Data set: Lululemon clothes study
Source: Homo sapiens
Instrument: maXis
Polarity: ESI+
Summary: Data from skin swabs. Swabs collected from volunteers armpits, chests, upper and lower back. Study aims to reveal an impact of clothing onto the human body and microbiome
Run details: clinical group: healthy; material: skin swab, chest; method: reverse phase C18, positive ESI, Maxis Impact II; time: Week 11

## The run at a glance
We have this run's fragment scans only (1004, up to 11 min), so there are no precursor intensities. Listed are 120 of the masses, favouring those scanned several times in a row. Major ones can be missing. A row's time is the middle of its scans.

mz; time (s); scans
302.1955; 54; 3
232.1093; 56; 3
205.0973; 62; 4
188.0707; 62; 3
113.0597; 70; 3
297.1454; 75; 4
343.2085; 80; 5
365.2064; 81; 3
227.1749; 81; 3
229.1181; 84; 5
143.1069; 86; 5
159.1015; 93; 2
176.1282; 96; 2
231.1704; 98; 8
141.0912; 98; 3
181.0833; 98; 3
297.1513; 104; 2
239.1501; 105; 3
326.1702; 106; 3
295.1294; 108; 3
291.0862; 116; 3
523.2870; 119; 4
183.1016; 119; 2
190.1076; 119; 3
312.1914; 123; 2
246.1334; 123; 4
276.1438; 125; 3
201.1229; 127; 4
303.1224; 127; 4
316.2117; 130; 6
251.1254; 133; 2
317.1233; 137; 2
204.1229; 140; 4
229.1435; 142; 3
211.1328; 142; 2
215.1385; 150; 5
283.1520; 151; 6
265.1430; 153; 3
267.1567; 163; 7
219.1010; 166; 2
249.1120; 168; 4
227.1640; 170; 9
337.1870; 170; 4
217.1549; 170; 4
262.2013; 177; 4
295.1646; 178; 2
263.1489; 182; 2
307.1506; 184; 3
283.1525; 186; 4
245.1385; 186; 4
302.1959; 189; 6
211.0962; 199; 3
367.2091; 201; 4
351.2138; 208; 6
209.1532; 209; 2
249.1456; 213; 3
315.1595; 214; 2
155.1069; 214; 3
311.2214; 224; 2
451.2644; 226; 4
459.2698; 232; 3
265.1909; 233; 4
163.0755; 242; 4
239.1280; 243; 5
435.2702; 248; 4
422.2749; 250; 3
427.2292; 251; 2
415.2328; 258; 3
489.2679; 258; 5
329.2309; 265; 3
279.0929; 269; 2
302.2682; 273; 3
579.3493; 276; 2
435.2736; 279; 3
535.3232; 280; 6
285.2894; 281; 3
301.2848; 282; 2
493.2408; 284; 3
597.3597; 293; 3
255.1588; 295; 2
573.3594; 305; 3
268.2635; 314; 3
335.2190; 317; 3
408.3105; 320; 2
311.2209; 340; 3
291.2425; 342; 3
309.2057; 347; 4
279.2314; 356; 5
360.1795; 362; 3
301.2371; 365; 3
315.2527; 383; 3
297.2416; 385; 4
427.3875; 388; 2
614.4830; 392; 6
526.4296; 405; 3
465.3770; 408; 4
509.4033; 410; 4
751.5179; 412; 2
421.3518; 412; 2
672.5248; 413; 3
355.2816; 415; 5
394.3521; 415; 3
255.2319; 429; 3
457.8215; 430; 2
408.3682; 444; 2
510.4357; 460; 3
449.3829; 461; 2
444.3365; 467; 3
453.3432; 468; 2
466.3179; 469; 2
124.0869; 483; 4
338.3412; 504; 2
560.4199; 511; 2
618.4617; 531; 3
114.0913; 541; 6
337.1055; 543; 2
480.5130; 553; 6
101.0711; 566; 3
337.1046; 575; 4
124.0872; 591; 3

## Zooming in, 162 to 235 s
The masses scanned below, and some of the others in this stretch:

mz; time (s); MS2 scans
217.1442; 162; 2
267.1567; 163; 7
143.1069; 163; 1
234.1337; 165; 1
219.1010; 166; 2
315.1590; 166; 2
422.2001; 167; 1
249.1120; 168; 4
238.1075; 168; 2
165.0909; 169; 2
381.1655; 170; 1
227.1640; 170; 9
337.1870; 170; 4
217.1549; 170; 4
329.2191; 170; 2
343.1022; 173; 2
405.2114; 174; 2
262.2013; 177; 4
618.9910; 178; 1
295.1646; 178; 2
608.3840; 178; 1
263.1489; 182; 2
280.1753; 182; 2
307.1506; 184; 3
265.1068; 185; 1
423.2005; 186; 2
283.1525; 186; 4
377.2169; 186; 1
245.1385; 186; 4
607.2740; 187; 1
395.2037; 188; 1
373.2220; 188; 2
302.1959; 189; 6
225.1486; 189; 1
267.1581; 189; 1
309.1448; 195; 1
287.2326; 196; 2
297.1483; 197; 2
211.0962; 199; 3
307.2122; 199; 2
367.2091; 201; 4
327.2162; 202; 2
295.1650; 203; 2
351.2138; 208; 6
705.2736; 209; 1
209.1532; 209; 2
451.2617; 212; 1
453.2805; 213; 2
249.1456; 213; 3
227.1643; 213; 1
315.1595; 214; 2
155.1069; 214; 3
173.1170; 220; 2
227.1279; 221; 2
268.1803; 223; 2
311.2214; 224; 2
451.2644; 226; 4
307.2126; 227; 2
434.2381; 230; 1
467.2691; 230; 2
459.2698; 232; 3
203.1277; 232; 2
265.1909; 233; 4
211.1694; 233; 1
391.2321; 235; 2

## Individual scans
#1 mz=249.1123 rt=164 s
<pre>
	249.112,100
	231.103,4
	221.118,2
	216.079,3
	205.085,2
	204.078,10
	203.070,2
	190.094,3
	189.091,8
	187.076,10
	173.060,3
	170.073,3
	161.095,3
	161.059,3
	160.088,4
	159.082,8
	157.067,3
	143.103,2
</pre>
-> The ion is C14H17O4+.
Annotated peaks: 159.082: C11H11O+ (loss of C3H6O3); 161.059: C10H9O2+ (loss of C4H8O2); 161.095: C11H13O+ (loss of C3H4O3); 173.060: C11H9O2+ (loss of C3H8O2); 187.076: C12H11O2+ (loss of C2H6O2); 189.091: C12H13O2+ (loss of C2H4O2); 203.070: C12H11O3+ (loss of C2H6O); 205.085: C12H13O3+ (loss of C2H4O); 221.118: C13H17O3+ (loss of CO); 231.103: C14H15O3+ (loss of H2O); 249.112: C14H17O4+ precursor

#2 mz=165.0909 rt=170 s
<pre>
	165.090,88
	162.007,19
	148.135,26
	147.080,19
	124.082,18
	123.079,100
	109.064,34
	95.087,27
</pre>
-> The ion is C10H13O2+.
Annotated peaks: 95.087: C7H11+ (loss of C3H2O2); 109.064: C7H9O+ (loss of C3H4O); 123.079: C8H11O+ (loss of C2H2O); 147.080: C10H11O+ (loss of H2O); 165.090: C10H13O2+ precursor

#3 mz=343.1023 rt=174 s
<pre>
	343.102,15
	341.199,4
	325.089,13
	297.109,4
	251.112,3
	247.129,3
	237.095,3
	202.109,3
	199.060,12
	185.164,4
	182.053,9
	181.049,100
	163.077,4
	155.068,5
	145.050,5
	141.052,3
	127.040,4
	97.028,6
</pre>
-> The ion is C15H19O9+.
Annotated peaks: 97.028: C5H5O2+; 145.050: C6H9O4+; 181.049: C9H9O4+; 199.060: C9H11O5+; 325.089: C15H17O8+ (loss of H2O); 343.102: C15H19O9+ precursor

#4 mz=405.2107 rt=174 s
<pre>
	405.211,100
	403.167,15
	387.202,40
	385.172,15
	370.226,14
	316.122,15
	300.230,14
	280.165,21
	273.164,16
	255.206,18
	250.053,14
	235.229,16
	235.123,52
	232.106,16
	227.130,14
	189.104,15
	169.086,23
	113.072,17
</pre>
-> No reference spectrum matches. No formula scored well. Neutral losses: H2O to 387.202. Fragments with one fitting formula: 113.072 C5H9N2O+.

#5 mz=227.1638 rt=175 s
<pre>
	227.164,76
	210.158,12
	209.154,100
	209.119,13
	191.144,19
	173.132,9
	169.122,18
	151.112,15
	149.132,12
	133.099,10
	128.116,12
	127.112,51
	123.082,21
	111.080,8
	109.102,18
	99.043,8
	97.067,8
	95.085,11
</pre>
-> The ion is C13H23O3+.
Annotated peaks: 95.085: C7H11+; 97.067: C6H9O+; 99.043: C5H7O2+; 109.102: C8H13+; 111.080: C7H11O+; 123.082: C8H11O+; 127.112: C8H15O+; 149.132: C11H17+ (loss of C2H6O3); 151.112: C10H15O+ (loss of C3H8O2); 169.122: C10H17O2+ (loss of C3H6O); 173.132: C13H17+ (loss of 3 H2O); 191.144: C13H19O+ (loss of 2 H2O); 209.154: C13H21O2+ (loss of H2O); 227.164: C13H23O3+ precursor

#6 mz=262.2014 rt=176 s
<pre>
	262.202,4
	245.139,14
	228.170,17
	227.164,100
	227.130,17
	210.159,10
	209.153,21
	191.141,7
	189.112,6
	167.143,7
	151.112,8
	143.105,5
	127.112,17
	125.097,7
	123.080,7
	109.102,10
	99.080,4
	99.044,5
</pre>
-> C13H28NO4+; most likely C13H24O4 as [M+NH4]+. No structure assigned.
Annotated peaks: 99.044: C5H7O2+; 99.080: C6H11O+; 109.102: C8H13+; 123.080: C8H11O+; 125.097: C8H13O+; 127.112: C8H15O+; 143.105: C8H15O2+; 151.112: C10H15O+; 167.143: C11H19O+; 189.112: C9H17O4+ (loss of C4H11N); 191.141: C13H19O+; 209.153: C13H21O2+ (loss of 2 H2O + NH3); 227.164: C13H23O3+ (loss of H2O + NH3); 262.202: C13H28NO4+ precursor

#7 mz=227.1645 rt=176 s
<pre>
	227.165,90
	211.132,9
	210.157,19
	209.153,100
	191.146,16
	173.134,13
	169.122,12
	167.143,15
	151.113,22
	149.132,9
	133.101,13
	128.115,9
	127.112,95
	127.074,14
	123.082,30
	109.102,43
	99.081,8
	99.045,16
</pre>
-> The ion is C13H23O3+.
Annotated peaks: 99.045: C5H7O2+; 99.081: C6H11O+; 109.102: C8H13+; 123.082: C8H11O+; 127.074: C7H11O2+; 127.112: C8H15O+; 133.101: C10H13+; 149.132: C11H17+ (loss of C2H6O3); 151.113: C10H15O+ (loss of C3H8O2); 167.143: C11H19O+ (loss of C2H4O2); 169.122: C10H17O2+ (loss of C3H6O); 173.134: C13H17+ (loss of 3 H2O); 209.153: C13H21O2+ (loss of H2O); 211.132: C12H19O3+ (loss of CH4); 227.165: C13H23O3+ precursor

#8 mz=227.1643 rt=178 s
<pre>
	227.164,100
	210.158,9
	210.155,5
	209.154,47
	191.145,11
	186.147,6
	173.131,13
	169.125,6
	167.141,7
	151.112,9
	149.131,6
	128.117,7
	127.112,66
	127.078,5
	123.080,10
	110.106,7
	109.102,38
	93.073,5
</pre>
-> The ion is C13H23O3+.
Annotated peaks: 109.102: C8H13+; 123.080: C8H11O+; 127.112: C8H15O+; 149.131: C11H17+ (loss of C2H6O3); 151.112: C10H15O+ (loss of C3H8O2); 167.141: C11H19O+ (loss of C2H4O2); 173.131: C13H17+ (loss of 3 H2O); 191.145: C13H19O+ (loss of 2 H2O); 209.154: C13H21O2+ (loss of H2O); 227.164: C13H23O3+ precursor

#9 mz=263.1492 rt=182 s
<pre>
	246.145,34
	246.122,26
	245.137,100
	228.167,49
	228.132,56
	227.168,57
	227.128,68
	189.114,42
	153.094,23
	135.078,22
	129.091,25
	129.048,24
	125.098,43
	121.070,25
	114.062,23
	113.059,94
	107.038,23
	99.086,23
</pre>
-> Best ion formula, uncertain: C12H23O6+. A better scan would help confirm this. Much of the strong signal is not assigned to this ion.

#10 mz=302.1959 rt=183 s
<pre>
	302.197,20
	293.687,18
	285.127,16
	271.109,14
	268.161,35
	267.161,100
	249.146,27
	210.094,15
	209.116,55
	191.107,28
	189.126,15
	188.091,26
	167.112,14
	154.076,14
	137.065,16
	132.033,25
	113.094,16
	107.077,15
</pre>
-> Best ion formula, uncertain: C15H28NO5+.

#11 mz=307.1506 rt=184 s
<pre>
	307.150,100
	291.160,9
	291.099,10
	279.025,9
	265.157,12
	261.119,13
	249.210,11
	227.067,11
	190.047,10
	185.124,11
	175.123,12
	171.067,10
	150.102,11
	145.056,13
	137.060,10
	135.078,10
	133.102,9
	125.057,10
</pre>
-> Best ion formula, uncertain: C17H23O5+. A better scan would help confirm this.

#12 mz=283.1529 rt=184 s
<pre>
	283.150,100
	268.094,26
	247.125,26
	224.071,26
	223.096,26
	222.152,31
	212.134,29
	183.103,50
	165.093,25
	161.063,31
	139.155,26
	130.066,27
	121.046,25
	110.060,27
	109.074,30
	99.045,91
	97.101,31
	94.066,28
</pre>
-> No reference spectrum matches. No formula scored well. Fragments with one fitting formula: 97.101 C7H13+, 94.066 C6H8N+.

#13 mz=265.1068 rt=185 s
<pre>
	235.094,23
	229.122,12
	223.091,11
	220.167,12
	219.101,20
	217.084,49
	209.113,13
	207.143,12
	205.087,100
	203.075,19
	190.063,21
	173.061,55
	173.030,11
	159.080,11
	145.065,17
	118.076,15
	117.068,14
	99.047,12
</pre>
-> The ion is C14H17O5+.
Annotated peaks: 117.068: C9H9+; 145.065: C10H9O+; 159.080: C11H11O+; 173.061: C11H9O2+ (loss of C3H8O3); 205.087: C12H13O3+ (loss of C2H4O2); 217.084: C13H13O3+ (loss of CH4O2); 219.101: C13H15O3+ (loss of CH2O2); 235.094: C13H15O4+ (loss of CH2O)

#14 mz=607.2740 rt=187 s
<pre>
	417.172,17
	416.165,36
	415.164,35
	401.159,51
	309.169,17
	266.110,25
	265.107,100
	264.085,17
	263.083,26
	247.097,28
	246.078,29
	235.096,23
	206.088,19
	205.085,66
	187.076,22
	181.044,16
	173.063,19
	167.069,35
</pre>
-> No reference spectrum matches. No formula scored well.

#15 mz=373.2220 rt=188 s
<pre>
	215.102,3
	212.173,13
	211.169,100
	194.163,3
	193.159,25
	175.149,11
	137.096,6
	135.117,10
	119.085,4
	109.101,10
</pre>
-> Tentatively CC1=C(CCC(C)OC2OC(CO)C(O)C(O)C2O)C(C)(C)CC(=O)C1 or a related isomer (C19H32O7, [M+H]+).
Annotated peaks: 109.101: C8H13+; 135.117: C10H15+; 137.096: C9H13O+; 175.149: C13H19+; 193.159: C13H21O+; 211.169: C13H23O2+

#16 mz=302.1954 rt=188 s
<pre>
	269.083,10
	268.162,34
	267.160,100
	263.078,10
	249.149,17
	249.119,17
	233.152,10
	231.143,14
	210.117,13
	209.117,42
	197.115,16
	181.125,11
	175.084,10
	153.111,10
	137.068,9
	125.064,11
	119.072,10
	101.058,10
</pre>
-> Best ion formula, uncertain: C15H28NO5+.
Annotated peaks: 197.115: C11H17O3+; 209.117: C12H17O3+; 249.149: C15H21O3+ (loss of 2 H2O + NH3); 267.160: C15H23O4+ (loss of H2O + NH3)

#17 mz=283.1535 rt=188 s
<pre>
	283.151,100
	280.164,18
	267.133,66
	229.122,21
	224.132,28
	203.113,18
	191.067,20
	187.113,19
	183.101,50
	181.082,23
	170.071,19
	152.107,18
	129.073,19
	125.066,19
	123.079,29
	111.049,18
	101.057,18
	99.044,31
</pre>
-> Best ion formula, uncertain: C15H23O5+. A better scan would help confirm this. Much of the strong signal is not assigned to this ion.

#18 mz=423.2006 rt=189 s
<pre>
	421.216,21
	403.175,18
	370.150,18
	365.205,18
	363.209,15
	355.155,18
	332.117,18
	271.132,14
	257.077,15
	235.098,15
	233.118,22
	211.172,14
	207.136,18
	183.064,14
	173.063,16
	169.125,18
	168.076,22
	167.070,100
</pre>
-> Best ion formula, uncertain: C22H31O8+. Much of the strong signal is not assigned to this ion.

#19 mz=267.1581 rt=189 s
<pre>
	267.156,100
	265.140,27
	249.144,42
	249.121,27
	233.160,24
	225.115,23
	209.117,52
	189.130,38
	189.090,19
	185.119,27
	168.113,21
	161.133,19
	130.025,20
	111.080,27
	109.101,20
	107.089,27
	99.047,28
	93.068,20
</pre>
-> Best ion formula, uncertain: C15H23O4+.

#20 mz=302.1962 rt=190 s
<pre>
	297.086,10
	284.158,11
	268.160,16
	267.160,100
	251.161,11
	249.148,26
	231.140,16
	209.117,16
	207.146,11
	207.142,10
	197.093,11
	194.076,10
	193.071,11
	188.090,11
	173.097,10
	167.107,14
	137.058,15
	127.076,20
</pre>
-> Best ion formula, uncertain: C15H28NO5+.
Annotated peaks: 127.076: C7H11O2+; 137.058: C8H9O2+; 167.107: C10H15O2+; 173.097: C12H13O+; 188.090: C8H14NO4+; 209.117: C12H17O3+; 231.140: C15H19O2+; 249.148: C15H21O3+ (loss of 2 H2O + NH3); 267.160: C15H23O4+ (loss of H2O + NH3)

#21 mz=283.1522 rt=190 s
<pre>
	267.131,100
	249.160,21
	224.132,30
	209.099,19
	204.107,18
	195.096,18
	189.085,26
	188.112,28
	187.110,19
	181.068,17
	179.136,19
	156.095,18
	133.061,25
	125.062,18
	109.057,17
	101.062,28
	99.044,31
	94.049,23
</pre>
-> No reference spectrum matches. No formula scored well.

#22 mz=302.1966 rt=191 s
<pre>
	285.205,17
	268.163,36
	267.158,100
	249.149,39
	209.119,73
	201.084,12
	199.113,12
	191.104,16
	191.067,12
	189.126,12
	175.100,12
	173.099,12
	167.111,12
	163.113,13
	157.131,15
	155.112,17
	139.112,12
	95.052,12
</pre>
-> The ion is C15H28NO5+.
Annotated peaks: 139.112: C9H15O+; 163.113: C11H15O+; 189.126: C13H17O+; 199.113: C14H15O+; 209.119: C12H17O3+; 249.149: C15H21O3+ (loss of 2 H2O + NH3); 267.158: C15H23O4+ (loss of H2O + NH3)

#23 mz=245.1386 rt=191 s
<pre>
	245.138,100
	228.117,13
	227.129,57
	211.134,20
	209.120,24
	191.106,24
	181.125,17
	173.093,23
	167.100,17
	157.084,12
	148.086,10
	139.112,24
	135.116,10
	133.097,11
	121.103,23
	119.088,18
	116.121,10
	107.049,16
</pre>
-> Best ion formula, uncertain: C12H21O5+.

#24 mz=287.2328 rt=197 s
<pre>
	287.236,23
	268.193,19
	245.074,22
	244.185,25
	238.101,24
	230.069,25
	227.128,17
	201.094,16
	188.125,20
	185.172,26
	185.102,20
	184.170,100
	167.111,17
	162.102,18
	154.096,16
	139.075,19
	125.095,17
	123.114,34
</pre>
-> Best ion formula, uncertain: C15H31N2O3+. A better scan would help confirm this. Much of the strong signal is not assigned to this ion.

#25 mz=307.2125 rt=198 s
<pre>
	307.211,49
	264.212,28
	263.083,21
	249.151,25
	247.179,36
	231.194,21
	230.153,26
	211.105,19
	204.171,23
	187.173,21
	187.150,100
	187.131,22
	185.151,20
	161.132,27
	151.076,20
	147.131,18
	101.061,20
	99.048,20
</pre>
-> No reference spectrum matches. No formula scored well.

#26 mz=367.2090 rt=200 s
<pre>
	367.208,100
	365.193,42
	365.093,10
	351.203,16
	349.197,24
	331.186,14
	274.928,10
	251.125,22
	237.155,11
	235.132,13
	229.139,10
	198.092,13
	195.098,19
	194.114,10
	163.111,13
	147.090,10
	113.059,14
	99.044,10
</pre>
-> Best ion formula, uncertain: C18H32NaO6+. Another ion of the same compound would help confirm this.

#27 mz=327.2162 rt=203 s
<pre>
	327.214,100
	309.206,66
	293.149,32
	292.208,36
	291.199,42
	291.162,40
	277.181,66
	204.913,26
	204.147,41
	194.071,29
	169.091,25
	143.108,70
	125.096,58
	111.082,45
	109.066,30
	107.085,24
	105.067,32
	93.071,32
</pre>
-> Best ion formula, uncertain: C18H31O5+.
Annotated peaks: 93.071: C7H9+; 107.085: C8H11+; 109.066: C7H9O+; 111.082: C7H11O+; 125.096: C8H13O+; 143.108: C8H15O2+; 277.181: C17H25O3+; 291.199: C18H27O3+ (loss of 2 H2O); 309.206: C18H29O4+ (loss of H2O); 327.214: C18H31O5+ precursor

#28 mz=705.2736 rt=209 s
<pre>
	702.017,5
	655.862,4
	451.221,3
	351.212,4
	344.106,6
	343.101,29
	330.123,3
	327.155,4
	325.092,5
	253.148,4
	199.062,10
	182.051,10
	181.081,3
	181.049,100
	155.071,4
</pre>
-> C35H45O15+; most likely C35H44O15 as [M+H]+. No structure assigned. Class: Lignan glycosides.
Candidates for C35H44O15 [M+H]+, with the chance of each: COc1cc(CC(CO)C(CO)Cc2ccc(OC3OC(COC(=O)c4cc(OC)c(O)c(OC)c4)C(O)C(O)C3O)c(OC)c2)ccc1O (in silico), p=16%; other, p=84%
Annotated peaks: 155.071: C8H11O3+; 181.049: C9H9O4+; 199.062: C9H11O5+; 325.092: C15H17O8+

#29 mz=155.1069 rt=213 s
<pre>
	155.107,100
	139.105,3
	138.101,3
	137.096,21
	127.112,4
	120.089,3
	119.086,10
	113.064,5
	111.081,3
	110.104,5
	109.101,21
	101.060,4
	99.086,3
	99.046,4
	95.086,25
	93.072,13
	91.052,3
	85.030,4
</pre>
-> The ion is C9H15O2+.
Annotated peaks: 85.030: C4H5O2+ (loss of C5H10); 93.072: C7H9+ (loss of C2H6O2); 95.086: C7H11+ (loss of C2H4O2); 99.046: C5H7O2+ (loss of C4H8); 101.060: C5H9O2+ (loss of C4H6); 109.101: C8H13+ (loss of CH2O2); 111.081: C7H11O+ (loss of C2H4O); 119.086: C9H11+ (loss of 2 H2O); 127.112: C8H15O+ (loss of CO); 137.096: C9H13O+ (loss of H2O); 155.107: C9H15O2+ precursor

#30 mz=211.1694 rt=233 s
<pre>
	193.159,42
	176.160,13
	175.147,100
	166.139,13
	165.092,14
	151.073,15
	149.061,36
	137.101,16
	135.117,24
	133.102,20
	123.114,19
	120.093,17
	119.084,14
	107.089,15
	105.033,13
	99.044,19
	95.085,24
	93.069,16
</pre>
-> The ion is C13H23O2+.
Annotated peaks: 93.069: C7H9+; 95.085: C7H11+; 99.044: C5H7O2+; 133.102: C10H13+; 135.117: C10H15+ (loss of C3H8O2); 175.147: C13H19+ (loss of 2 H2O); 193.159: C13H21O+ (loss of H2O)

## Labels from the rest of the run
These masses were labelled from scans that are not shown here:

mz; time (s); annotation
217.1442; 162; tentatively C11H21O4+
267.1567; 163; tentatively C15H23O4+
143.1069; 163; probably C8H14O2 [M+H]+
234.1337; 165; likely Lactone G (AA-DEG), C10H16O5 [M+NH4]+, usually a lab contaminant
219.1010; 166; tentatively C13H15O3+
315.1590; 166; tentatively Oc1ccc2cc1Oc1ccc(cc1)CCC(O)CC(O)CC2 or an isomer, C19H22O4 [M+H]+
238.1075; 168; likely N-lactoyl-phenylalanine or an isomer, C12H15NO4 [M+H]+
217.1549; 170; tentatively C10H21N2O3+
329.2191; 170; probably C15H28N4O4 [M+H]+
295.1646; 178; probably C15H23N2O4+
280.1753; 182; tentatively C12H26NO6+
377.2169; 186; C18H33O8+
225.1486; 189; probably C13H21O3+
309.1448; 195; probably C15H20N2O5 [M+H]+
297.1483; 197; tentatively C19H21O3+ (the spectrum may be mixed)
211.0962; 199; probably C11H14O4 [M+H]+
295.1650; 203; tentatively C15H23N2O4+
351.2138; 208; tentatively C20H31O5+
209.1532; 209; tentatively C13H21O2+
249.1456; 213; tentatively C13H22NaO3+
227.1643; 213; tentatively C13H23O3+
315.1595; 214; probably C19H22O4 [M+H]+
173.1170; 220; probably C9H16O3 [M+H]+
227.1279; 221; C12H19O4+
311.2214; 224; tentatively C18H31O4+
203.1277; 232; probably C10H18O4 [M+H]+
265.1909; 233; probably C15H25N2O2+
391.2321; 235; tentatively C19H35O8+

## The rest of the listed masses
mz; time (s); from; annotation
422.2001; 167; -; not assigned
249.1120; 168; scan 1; C14H17O4+
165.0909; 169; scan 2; C10H13O2+
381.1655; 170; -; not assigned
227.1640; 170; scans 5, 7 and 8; C13H23O3+
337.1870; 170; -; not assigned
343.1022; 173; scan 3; C15H19O9+
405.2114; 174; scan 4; not assigned
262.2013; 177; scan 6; probably C13H24O4 [M+NH4]+
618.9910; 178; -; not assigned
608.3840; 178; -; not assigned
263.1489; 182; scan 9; tentatively C12H23O6+ (the spectrum may be mixed)
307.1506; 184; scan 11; tentatively C17H23O5+
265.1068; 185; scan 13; C14H17O5+
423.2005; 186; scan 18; tentatively C22H31O8+ (the spectrum may be mixed)
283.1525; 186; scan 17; tentatively C15H23O5+ (the spectrum may be mixed)
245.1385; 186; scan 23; tentatively C12H21O5+
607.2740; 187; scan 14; not assigned
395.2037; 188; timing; probably [M+Na]+ of the molecule that gives 373.2220 (C19H32O7)
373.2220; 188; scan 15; tentatively CC1=C(CCC(C)OC2OC(CO)C(O)C(O)C2O)C(C)(C)CC(=O)C1 or an isomer, C19H32O7 [M+H]+
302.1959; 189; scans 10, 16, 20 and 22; tentatively C15H28NO5+
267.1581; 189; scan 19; tentatively C15H23O4+
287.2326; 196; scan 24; tentatively C15H31N2O3+ (the spectrum may be mixed)
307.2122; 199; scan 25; not assigned
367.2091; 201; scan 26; tentatively C18H32NaO6+
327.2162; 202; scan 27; tentatively C18H31O5+
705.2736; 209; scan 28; probably C35H44O15 [M+H]+
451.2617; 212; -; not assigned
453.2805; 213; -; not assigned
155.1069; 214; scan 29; C9H15O2+
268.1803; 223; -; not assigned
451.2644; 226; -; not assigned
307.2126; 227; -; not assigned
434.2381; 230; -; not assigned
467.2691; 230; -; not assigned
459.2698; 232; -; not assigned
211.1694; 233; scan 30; C13H23O2+

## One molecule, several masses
- At 188 s, 2 masses probably come from one molecule, tentatively CC1=C(CCC(C)OC2OC(CO)C(O)C(O)C2O)C(C)(C)CC(=O)C1 or an isomer (C19H32O7): 373.2220 [M+H]+ and 395.2037 [M+Na]+.